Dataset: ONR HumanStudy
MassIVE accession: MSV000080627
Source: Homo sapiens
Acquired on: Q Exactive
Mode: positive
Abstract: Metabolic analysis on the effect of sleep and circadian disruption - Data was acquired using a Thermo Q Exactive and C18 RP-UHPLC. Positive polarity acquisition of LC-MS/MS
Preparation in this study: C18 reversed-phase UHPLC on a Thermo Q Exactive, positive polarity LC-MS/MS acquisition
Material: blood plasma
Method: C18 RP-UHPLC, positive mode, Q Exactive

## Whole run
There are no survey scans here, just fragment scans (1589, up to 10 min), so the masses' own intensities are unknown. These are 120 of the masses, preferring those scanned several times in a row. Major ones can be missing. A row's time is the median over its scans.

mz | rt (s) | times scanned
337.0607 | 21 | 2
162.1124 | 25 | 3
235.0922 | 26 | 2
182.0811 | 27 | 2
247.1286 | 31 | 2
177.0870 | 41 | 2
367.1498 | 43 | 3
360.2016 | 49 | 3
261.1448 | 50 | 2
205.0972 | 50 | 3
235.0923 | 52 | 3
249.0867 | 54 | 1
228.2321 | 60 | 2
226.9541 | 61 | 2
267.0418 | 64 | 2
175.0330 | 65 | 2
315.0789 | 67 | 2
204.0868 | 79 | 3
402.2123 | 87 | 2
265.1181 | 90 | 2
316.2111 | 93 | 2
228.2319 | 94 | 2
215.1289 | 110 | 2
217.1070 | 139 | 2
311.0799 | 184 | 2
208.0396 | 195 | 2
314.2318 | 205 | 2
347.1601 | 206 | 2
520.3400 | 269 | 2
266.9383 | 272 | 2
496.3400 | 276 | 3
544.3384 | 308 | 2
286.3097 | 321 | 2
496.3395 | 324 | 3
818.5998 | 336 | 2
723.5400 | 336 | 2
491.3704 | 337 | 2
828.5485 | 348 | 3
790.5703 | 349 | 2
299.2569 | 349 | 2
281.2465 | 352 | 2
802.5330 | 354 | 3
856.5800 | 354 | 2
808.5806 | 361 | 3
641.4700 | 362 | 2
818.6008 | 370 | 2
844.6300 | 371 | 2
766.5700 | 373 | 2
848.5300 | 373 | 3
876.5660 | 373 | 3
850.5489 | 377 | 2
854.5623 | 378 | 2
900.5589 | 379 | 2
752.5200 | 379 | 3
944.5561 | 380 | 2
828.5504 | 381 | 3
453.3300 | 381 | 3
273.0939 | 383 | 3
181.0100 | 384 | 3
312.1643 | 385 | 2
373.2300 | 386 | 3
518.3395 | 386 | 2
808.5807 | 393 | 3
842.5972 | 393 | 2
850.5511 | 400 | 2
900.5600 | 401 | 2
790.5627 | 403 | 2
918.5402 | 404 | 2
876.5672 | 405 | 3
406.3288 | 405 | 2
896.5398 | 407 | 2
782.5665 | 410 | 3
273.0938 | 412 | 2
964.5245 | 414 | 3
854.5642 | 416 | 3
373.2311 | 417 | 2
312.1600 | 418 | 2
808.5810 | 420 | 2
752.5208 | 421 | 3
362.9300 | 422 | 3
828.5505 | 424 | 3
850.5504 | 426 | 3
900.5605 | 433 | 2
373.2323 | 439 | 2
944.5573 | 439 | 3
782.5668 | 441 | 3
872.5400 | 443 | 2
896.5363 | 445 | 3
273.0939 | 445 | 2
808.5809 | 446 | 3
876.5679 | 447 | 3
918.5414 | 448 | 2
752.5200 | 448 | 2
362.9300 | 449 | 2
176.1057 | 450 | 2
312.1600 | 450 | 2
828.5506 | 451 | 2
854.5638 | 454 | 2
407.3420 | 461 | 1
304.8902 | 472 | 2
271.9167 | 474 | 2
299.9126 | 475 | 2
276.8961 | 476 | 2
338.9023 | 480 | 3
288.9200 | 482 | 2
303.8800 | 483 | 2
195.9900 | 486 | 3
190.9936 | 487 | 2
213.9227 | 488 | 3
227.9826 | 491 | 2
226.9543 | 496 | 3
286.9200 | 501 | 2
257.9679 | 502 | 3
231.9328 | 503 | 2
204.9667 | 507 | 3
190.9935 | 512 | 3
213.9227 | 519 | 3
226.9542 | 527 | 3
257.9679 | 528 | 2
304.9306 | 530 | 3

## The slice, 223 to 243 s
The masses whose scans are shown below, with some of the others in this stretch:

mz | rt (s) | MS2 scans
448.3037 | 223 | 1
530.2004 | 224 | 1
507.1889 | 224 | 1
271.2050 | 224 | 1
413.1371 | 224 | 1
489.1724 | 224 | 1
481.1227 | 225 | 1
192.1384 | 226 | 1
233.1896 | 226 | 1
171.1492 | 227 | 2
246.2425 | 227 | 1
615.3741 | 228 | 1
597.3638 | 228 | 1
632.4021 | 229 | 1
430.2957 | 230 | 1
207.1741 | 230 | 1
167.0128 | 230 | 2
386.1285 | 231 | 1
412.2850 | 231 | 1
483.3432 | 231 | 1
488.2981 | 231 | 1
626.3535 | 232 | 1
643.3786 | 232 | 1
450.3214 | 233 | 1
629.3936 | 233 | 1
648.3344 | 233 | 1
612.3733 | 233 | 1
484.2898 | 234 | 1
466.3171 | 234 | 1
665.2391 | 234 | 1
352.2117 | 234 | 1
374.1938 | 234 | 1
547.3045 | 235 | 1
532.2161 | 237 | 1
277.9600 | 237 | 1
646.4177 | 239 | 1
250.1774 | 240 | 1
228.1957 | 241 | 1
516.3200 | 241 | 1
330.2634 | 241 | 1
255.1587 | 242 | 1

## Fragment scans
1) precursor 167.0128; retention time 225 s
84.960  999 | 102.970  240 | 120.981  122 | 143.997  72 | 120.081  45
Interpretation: Reads as inorganic or metal-containing ion.

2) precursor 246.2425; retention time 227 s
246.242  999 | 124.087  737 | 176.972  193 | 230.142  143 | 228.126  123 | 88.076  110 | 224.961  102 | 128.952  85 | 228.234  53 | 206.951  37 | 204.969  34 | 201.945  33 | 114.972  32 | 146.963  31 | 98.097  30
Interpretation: Ion formula probably C14H32NO2+.

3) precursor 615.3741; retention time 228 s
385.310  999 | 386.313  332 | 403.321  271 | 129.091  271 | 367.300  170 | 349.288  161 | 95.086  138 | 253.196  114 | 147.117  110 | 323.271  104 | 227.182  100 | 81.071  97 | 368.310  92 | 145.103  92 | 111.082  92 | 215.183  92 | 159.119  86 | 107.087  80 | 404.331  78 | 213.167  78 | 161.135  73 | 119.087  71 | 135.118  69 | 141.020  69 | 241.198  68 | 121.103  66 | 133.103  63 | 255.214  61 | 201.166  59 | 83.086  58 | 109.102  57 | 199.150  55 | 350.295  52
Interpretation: C32H55O11+; most likely C32H54O11 as [M+H]+. No structure assigned. Likely class: Steroids and steroid derivatives. A better scan would help confirm this.
Peaks: 81.071: C6H9+; 83.086: C6H11+; 95.086: C7H11+; 109.102: C8H13+; 129.091: C7H13O2+; 147.117: C11H15+; 253.196: C19H25+; 323.271: C24H35+; 385.310: C26H41O2+; 403.321: C26H43O3+

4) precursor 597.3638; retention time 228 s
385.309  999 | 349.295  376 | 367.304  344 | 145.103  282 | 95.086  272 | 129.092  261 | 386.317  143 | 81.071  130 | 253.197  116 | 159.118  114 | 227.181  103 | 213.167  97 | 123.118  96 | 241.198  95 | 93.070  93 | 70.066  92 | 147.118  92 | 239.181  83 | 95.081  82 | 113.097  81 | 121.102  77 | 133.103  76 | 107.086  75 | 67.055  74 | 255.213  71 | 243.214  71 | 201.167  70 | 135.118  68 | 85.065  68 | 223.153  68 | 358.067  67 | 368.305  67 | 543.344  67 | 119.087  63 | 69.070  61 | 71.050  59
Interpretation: Comes out with scan 3, and the two masses fit one molecule, C32H54O11, as [M+H]+ there and [M+H-H2O]+ here. So this ion is probably C32H53O10+.
Peaks: 67.055: C5H7+; 69.070: C5H9+; 71.050: C4H7O+; 81.071: C6H9+; 85.065: C5H9O+; 93.070: C7H9+; 95.086: C7H11+; 107.086: C8H11+; 113.097: C7H13O+; 123.118: C9H15+; 159.118: C12H15+; 223.153: C10H23O5+; 349.295: C19H41O5+; 385.309: C26H41O2+; 386.317: C26H42O2+•

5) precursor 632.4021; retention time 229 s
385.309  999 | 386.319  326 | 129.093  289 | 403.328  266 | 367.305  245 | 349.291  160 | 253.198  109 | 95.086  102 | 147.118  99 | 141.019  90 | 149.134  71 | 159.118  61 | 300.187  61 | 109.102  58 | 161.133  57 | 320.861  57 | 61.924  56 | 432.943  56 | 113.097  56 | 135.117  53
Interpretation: Comes out with scan 3, and the two masses fit one molecule, C32H54O11, as [M+H]+ there and [M+NH4]+ here. The ion is then C32H58NO11+.

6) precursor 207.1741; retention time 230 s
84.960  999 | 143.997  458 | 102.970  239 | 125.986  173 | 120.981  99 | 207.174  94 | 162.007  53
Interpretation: Ion formula probably C14H23O+. A better scan would help confirm this. Much of the strong signal is not assigned to this ion.

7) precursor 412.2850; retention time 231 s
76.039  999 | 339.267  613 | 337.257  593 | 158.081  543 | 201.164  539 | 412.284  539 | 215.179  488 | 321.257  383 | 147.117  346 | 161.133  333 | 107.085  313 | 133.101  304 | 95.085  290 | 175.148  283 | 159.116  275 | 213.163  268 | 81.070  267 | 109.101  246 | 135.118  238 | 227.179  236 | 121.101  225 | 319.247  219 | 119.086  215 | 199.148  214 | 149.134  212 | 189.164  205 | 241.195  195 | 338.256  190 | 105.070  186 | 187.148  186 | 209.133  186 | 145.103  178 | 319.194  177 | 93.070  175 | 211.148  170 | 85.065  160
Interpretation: C26H38NO3+; most likely C26H41NO5 as [M+H-2H2O]+. No structure assigned. Likely class: Steroids and steroid derivatives.
Peaks: 76.039: C2H6NO2+; 81.070: C6H9+; 85.065: C5H9O+; 93.070: C7H9+; 95.085: C7H11+; 105.070: C8H9+; 107.085: C8H11+; 109.101: C8H13+; 119.086: C9H11+; 121.101: C9H13+; 133.101: C10H13+; 147.117: C11H15+; 158.081: C7H12NO3+; 159.116: C12H15+; 161.133: C12H17+; 175.148: C13H19+; 187.148: C14H19+; 189.164: C14H21+; 199.148: C15H19+; 201.164: C15H21+; 209.133: C16H17+; 211.148: C16H19+; 213.163: C16H21+; 215.179: C16H23+; 227.179: C17H23+; 241.195: C18H25+; 321.257: C24H33+ (loss of C2H5NO3); 339.267: C24H35O+ (loss of C2H3NO2); 412.284: C26H38NO3+ precursor

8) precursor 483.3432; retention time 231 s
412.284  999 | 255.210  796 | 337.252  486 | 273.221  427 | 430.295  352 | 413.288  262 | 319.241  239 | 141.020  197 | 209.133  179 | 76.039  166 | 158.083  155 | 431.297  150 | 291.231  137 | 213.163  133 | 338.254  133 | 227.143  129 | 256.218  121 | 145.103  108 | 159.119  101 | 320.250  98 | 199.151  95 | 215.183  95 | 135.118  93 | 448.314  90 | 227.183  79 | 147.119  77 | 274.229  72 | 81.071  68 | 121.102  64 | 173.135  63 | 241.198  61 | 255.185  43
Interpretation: Ion formula probably C26H47N2O6+.
Peaks: 76.039: C2H6NO2+; 81.071: C6H9+; 158.083: C10H10N2+•; 209.133: C16H17+; 213.163: C16H21+; 227.143: C16H19O+; 255.185: C17H23N2+; 255.210: C19H27+; 256.218: C19H28+•; 273.221: C19H29O+; 291.231: C19H31O2+; 319.241: C24H31+; 337.252: C24H33O+; 412.284: C26H38NO3+; 430.295: C26H40NO4+ (loss of 2 H2O + NH3)

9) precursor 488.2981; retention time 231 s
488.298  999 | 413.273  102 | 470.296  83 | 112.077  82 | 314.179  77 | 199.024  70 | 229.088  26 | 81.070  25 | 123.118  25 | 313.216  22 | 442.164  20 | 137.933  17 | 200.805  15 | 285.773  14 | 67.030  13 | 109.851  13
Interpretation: Ion formula probably C26H43NNaO6+. A better scan would help confirm this.

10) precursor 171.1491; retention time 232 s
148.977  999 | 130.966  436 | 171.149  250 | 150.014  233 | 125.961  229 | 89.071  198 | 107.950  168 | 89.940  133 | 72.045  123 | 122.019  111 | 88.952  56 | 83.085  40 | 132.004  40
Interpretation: Ion formula probably C9H19N2O+. Much of the strong signal is not assigned to this ion.

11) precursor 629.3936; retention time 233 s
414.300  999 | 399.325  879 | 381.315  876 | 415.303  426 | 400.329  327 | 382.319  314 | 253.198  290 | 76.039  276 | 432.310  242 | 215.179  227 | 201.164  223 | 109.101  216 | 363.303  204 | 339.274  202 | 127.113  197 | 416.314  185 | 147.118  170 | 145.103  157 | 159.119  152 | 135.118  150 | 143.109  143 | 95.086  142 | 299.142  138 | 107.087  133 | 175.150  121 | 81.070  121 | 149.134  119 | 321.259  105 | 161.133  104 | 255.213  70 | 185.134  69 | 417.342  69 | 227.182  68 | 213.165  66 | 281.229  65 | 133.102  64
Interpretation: Ion formula probably C33H57O11+. A better scan would help confirm this.

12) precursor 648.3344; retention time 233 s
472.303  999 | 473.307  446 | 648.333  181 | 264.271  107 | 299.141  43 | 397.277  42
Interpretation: C32H51NNaO11+; most likely C32H51NO11 as [M+Na]+. No structure assigned.
Peaks: 397.277: C19H41O8+; 472.303: C26H43NNaO5+; 648.333: C32H51NNaO11+ precursor
Ranked candidates for C32H51NO11 [M+Na]+: CC(CCC(=O)NCC(=O)O)C1CCC2C3CCC4CC(OC5OC(C(=O)O)C(O)C(O)C5O)CCC4(C)C3CC(O)C12C (in silico) 0.09; Glycochenodeoxycholic acid 3-glucuronide, CC(CCC(=O)NCC(=O)O)C1CCC2C3C(O)CC4CC(OC5OC(C(=O)O)C(O)C(O)C5O)CCC4(C)C3CCC12C 0.06; CC(CCC(=O)NCC(=O)OC1OC(C(=O)O)C(O)C(O)C1O)C1CCC2C3CCC4CC(O)CCC4(C)C3CC(O)C12C (in silico) 0.05; none of these 0.80

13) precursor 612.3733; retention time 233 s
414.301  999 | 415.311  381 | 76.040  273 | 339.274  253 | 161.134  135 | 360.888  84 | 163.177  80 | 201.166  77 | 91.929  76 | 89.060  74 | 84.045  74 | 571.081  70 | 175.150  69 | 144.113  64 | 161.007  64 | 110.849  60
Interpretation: C32H54NO10+; most likely C32H53NO10 as [M+H]+. No structure assigned. Likely class: Steroids and steroid derivatives. A better scan would help confirm this.
Peaks: 76.040: C2H6NO2+; 84.045: C4H6NO+; 89.060: C4H9O2+; 161.007: C5H5O6+; 414.301: C26H40NO3+
Ranked candidates for C32H53NO10 [M+H]+: CC(CCC(=O)NCC(=O)O)C1CCC2C3C(O)CC4CC(OC5OC(CO)C(O)C(O)C5O)CCC4(C)C3CCC12C (in silico) 0.10; CC(CCC(=O)NCC(=O)O)C1CCC2C3CCC4CC(OC5OC(CO)C(O)C(O)C5O)CCC4(C)C3CC(O)C12C 0.06; none of these 0.84

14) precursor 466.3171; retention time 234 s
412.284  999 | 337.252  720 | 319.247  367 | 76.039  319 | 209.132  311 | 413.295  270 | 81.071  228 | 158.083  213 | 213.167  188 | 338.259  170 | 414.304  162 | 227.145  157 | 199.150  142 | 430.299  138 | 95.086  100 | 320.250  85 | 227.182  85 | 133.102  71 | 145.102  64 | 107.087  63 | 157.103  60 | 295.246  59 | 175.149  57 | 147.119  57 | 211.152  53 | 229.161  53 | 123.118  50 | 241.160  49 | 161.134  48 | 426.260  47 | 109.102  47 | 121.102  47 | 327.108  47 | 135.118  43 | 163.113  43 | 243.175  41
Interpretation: C26H43NO6, [M+H]+: glycocholic acid or an isomer (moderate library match). CC(CCC(=O)NCC(=O)O)C1CCC2C3C(O)CC4CC(O)CCC4(C)C3CC(O)C12C. Compound class: Lipids and lipid-like molecules / Steroids and steroid derivatives.
Peaks: 76.039: C2H6NO2+; 81.071: C6H9+; 95.086: C7H11+; 109.102: C8H13+; 133.102: C10H13+; 145.102: C11H13+; 175.149: C13H19+; 209.132: C16H17+; 319.247: C17H35O5+; 337.252: C24H33O+; 412.284: C26H38NO3+ (loss of 3 H2O)

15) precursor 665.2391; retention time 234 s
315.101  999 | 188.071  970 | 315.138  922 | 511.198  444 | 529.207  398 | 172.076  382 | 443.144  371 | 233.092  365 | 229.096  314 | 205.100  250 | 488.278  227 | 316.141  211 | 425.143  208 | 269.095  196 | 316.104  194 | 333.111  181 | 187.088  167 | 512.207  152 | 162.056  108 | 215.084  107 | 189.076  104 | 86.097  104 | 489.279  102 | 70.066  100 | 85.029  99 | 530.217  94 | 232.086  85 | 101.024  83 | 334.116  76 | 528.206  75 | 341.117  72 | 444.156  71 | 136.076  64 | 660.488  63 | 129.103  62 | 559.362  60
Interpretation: By mass alone: 136.076 C8H10NO+, 101.024 C4H5O3+, 86.097 C5H12N+, 85.029 C4H5O2+, 70.066 C4H8N+.

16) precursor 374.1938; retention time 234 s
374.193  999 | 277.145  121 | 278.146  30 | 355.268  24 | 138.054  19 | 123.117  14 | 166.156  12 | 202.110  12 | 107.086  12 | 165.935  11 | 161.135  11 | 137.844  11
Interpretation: Ion formula probably C19H29NNaO5+. A better scan would help confirm this.
Peaks: 107.086: C8H11+; 123.117: C9H15+; 166.156: C9H21NNa+; 277.145: C16H21O4+ (loss of C3H8NNaO); 374.193: C19H29NNaO5+ precursor
Ranked candidates for C19H29NO5 [M+Na]+: dipivefrin, CNCC(O)c1ccc(OC(=O)C(C)(C)C)c(OC(=O)C(C)(C)C)c1 0.34; none of these 0.66

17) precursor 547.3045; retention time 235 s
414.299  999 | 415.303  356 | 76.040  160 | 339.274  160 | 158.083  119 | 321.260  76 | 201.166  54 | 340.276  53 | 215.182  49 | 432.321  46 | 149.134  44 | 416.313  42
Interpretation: [M+NH4]+ of C26H43NO8S; a weak lead is CC(CCC(=O)NCC(=O)O)C1CCC2C3C(O)CC4CC(OS(=O)(=O)O)CCC4(C)C3CCC12C or something close to it. Likely class: Steroids and steroid derivatives.
Peaks: 76.040: C2H6NO2+; 158.083: C10H10N2+•; 201.166: C12H25S+; 215.182: C13H27S+
Ranked candidates for C26H43NO8S [M+NH4]+: CC(CCC(=O)NCC(=O)O)C1CCC2C3C(O)CC4CC(OS(=O)(=O)O)CCC4(C)C3CCC12C 0.21; glycodeoxycholic acid 3-sulfate, CC(CCC(=O)NCC(=O)O)C1CCC2C3CCC4CC(OS(=O)(=O)O)CCC4(C)C3CC(O)C12C 0.05; glycochenodeoxycholic acid 7-sulfate, CC(CCC(=O)NCC(=O)O)C1CCC2C3C(OS(=O)(=O)O)CC4CC(O)CCC4(C)C3CCC12C 0.03; none of these 0.71

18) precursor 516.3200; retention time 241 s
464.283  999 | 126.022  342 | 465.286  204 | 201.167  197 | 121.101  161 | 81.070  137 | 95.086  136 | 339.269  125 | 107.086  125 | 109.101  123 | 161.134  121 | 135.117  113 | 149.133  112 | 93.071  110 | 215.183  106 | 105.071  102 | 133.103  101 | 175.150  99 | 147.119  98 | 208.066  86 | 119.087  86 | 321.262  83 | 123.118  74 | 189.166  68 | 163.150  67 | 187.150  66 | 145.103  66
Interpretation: Best formula C28H42FN5OS as [M+H]+; not identified further.
Peaks: 81.070: C6H9+; 95.086: C7H11+; 105.071: C5H10FO+; 107.086: C8H11+; 109.101: C8H13+; 119.087: C6H12FO+; 133.103: C7H14FO+; 135.117: C10H15+; 145.103: C8H14FO+; 147.119: C8H16FO+; 161.134: C9H18FO+; 163.150: C9H20FO+; 187.150: C11H20FO+; 201.167: C12H25S+; 215.183: C13H27S+; 339.269: C24H35O+

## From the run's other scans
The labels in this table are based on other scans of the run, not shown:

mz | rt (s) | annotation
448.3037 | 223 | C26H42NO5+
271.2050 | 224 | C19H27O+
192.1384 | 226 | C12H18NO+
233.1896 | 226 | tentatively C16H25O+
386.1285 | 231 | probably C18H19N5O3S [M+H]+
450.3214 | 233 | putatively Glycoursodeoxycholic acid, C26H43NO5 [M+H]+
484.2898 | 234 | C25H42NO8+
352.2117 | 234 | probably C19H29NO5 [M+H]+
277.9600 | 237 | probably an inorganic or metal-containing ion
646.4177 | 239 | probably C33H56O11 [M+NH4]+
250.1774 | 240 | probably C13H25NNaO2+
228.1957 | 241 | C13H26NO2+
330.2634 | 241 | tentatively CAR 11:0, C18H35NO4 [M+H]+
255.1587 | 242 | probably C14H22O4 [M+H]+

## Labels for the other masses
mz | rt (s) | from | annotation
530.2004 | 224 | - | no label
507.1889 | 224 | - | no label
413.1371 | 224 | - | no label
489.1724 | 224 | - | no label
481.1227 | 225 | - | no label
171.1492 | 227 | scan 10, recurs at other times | tentatively C9H19N2O+ (the spectrum may be mixed) (perhaps background, or a peak's tail)
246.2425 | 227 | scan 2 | tentatively C14H32NO2+
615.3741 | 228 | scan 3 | probably C32H54O11 [M+H]+
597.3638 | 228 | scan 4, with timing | probably [M+H-H2O]+ of the molecule that gives 615.3741 (C32H54O11)
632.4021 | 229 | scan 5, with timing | probably [M+NH4]+ of the molecule that gives 615.3741 (C32H54O11)
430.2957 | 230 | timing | probably [M+H-2H2O]+ of the molecule that gives 466.3171 (tentatively glycocholic acid or an isomer)
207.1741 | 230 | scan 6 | tentatively C14H23O+ (the spectrum may be mixed)
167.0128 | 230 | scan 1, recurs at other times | probably an inorganic or metal-containing ion (perhaps background, or a peak's tail)
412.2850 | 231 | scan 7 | probably C26H41NO5 [M+H-2H2O]+
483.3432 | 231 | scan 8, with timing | probably [M+NH4]+ of the molecule that gives 466.3171 (tentatively glycocholic acid or an isomer)
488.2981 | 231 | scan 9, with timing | probably [M+Na]+ of the molecule that gives 466.3171 (tentatively glycocholic acid or an isomer)
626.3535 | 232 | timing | probably [M+H]+ of the molecule that gives 648.3344 (C32H51NO11)
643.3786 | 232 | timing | probably [M+NH4]+ of the molecule that gives 648.3344 (C32H51NO11)
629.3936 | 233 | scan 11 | tentatively C33H57O11+
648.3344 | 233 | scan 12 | probably C32H51NO11 [M+Na]+
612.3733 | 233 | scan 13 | probably C32H53NO10 [M+H]+
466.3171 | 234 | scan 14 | tentatively glycocholic acid or an isomer, C26H43NO6 [M+H]+
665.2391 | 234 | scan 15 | no label
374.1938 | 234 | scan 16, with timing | probably [M+Na]+ of the molecule that gives 352.2117 (C19H29NO5)
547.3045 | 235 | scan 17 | tentatively CC(CCC(=O)NCC(=O)O)C1CCC2C3C(O)CC4CC(OS(=O)(=O)O)CCC4(C)C3CCC12C or an isomer, C26H43NO8S [M+NH4]+
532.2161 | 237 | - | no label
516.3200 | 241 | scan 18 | probably C28H42FN5OS [M+H]+

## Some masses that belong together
- At 228 s, 3 masses probably come from one molecule, C32H54O11: 615.3741 [M+H]+, 632.4021 [M+NH4]+ and 597.3638 [M+H-H2O]+.
- At 233 s, 3 masses probably come from one molecule, C32H51NO11: 648.3344 [M+Na]+, 626.3535 [M+H]+ and 643.3786 [M+NH4]+.
- At 234 s, 4 masses probably come from one molecule, tentatively glycocholic acid or an isomer (C26H43NO6): 466.3171 [M+H]+, 488.2981 [M+Na]+, 483.3432 [M+NH4]+ and 430.2957 [M+H-2H2O]+.
- At 234 s, 2 masses probably come from one molecule, C19H29NO5: 352.2117 [M+H]+ and 374.1938 [M+Na]+.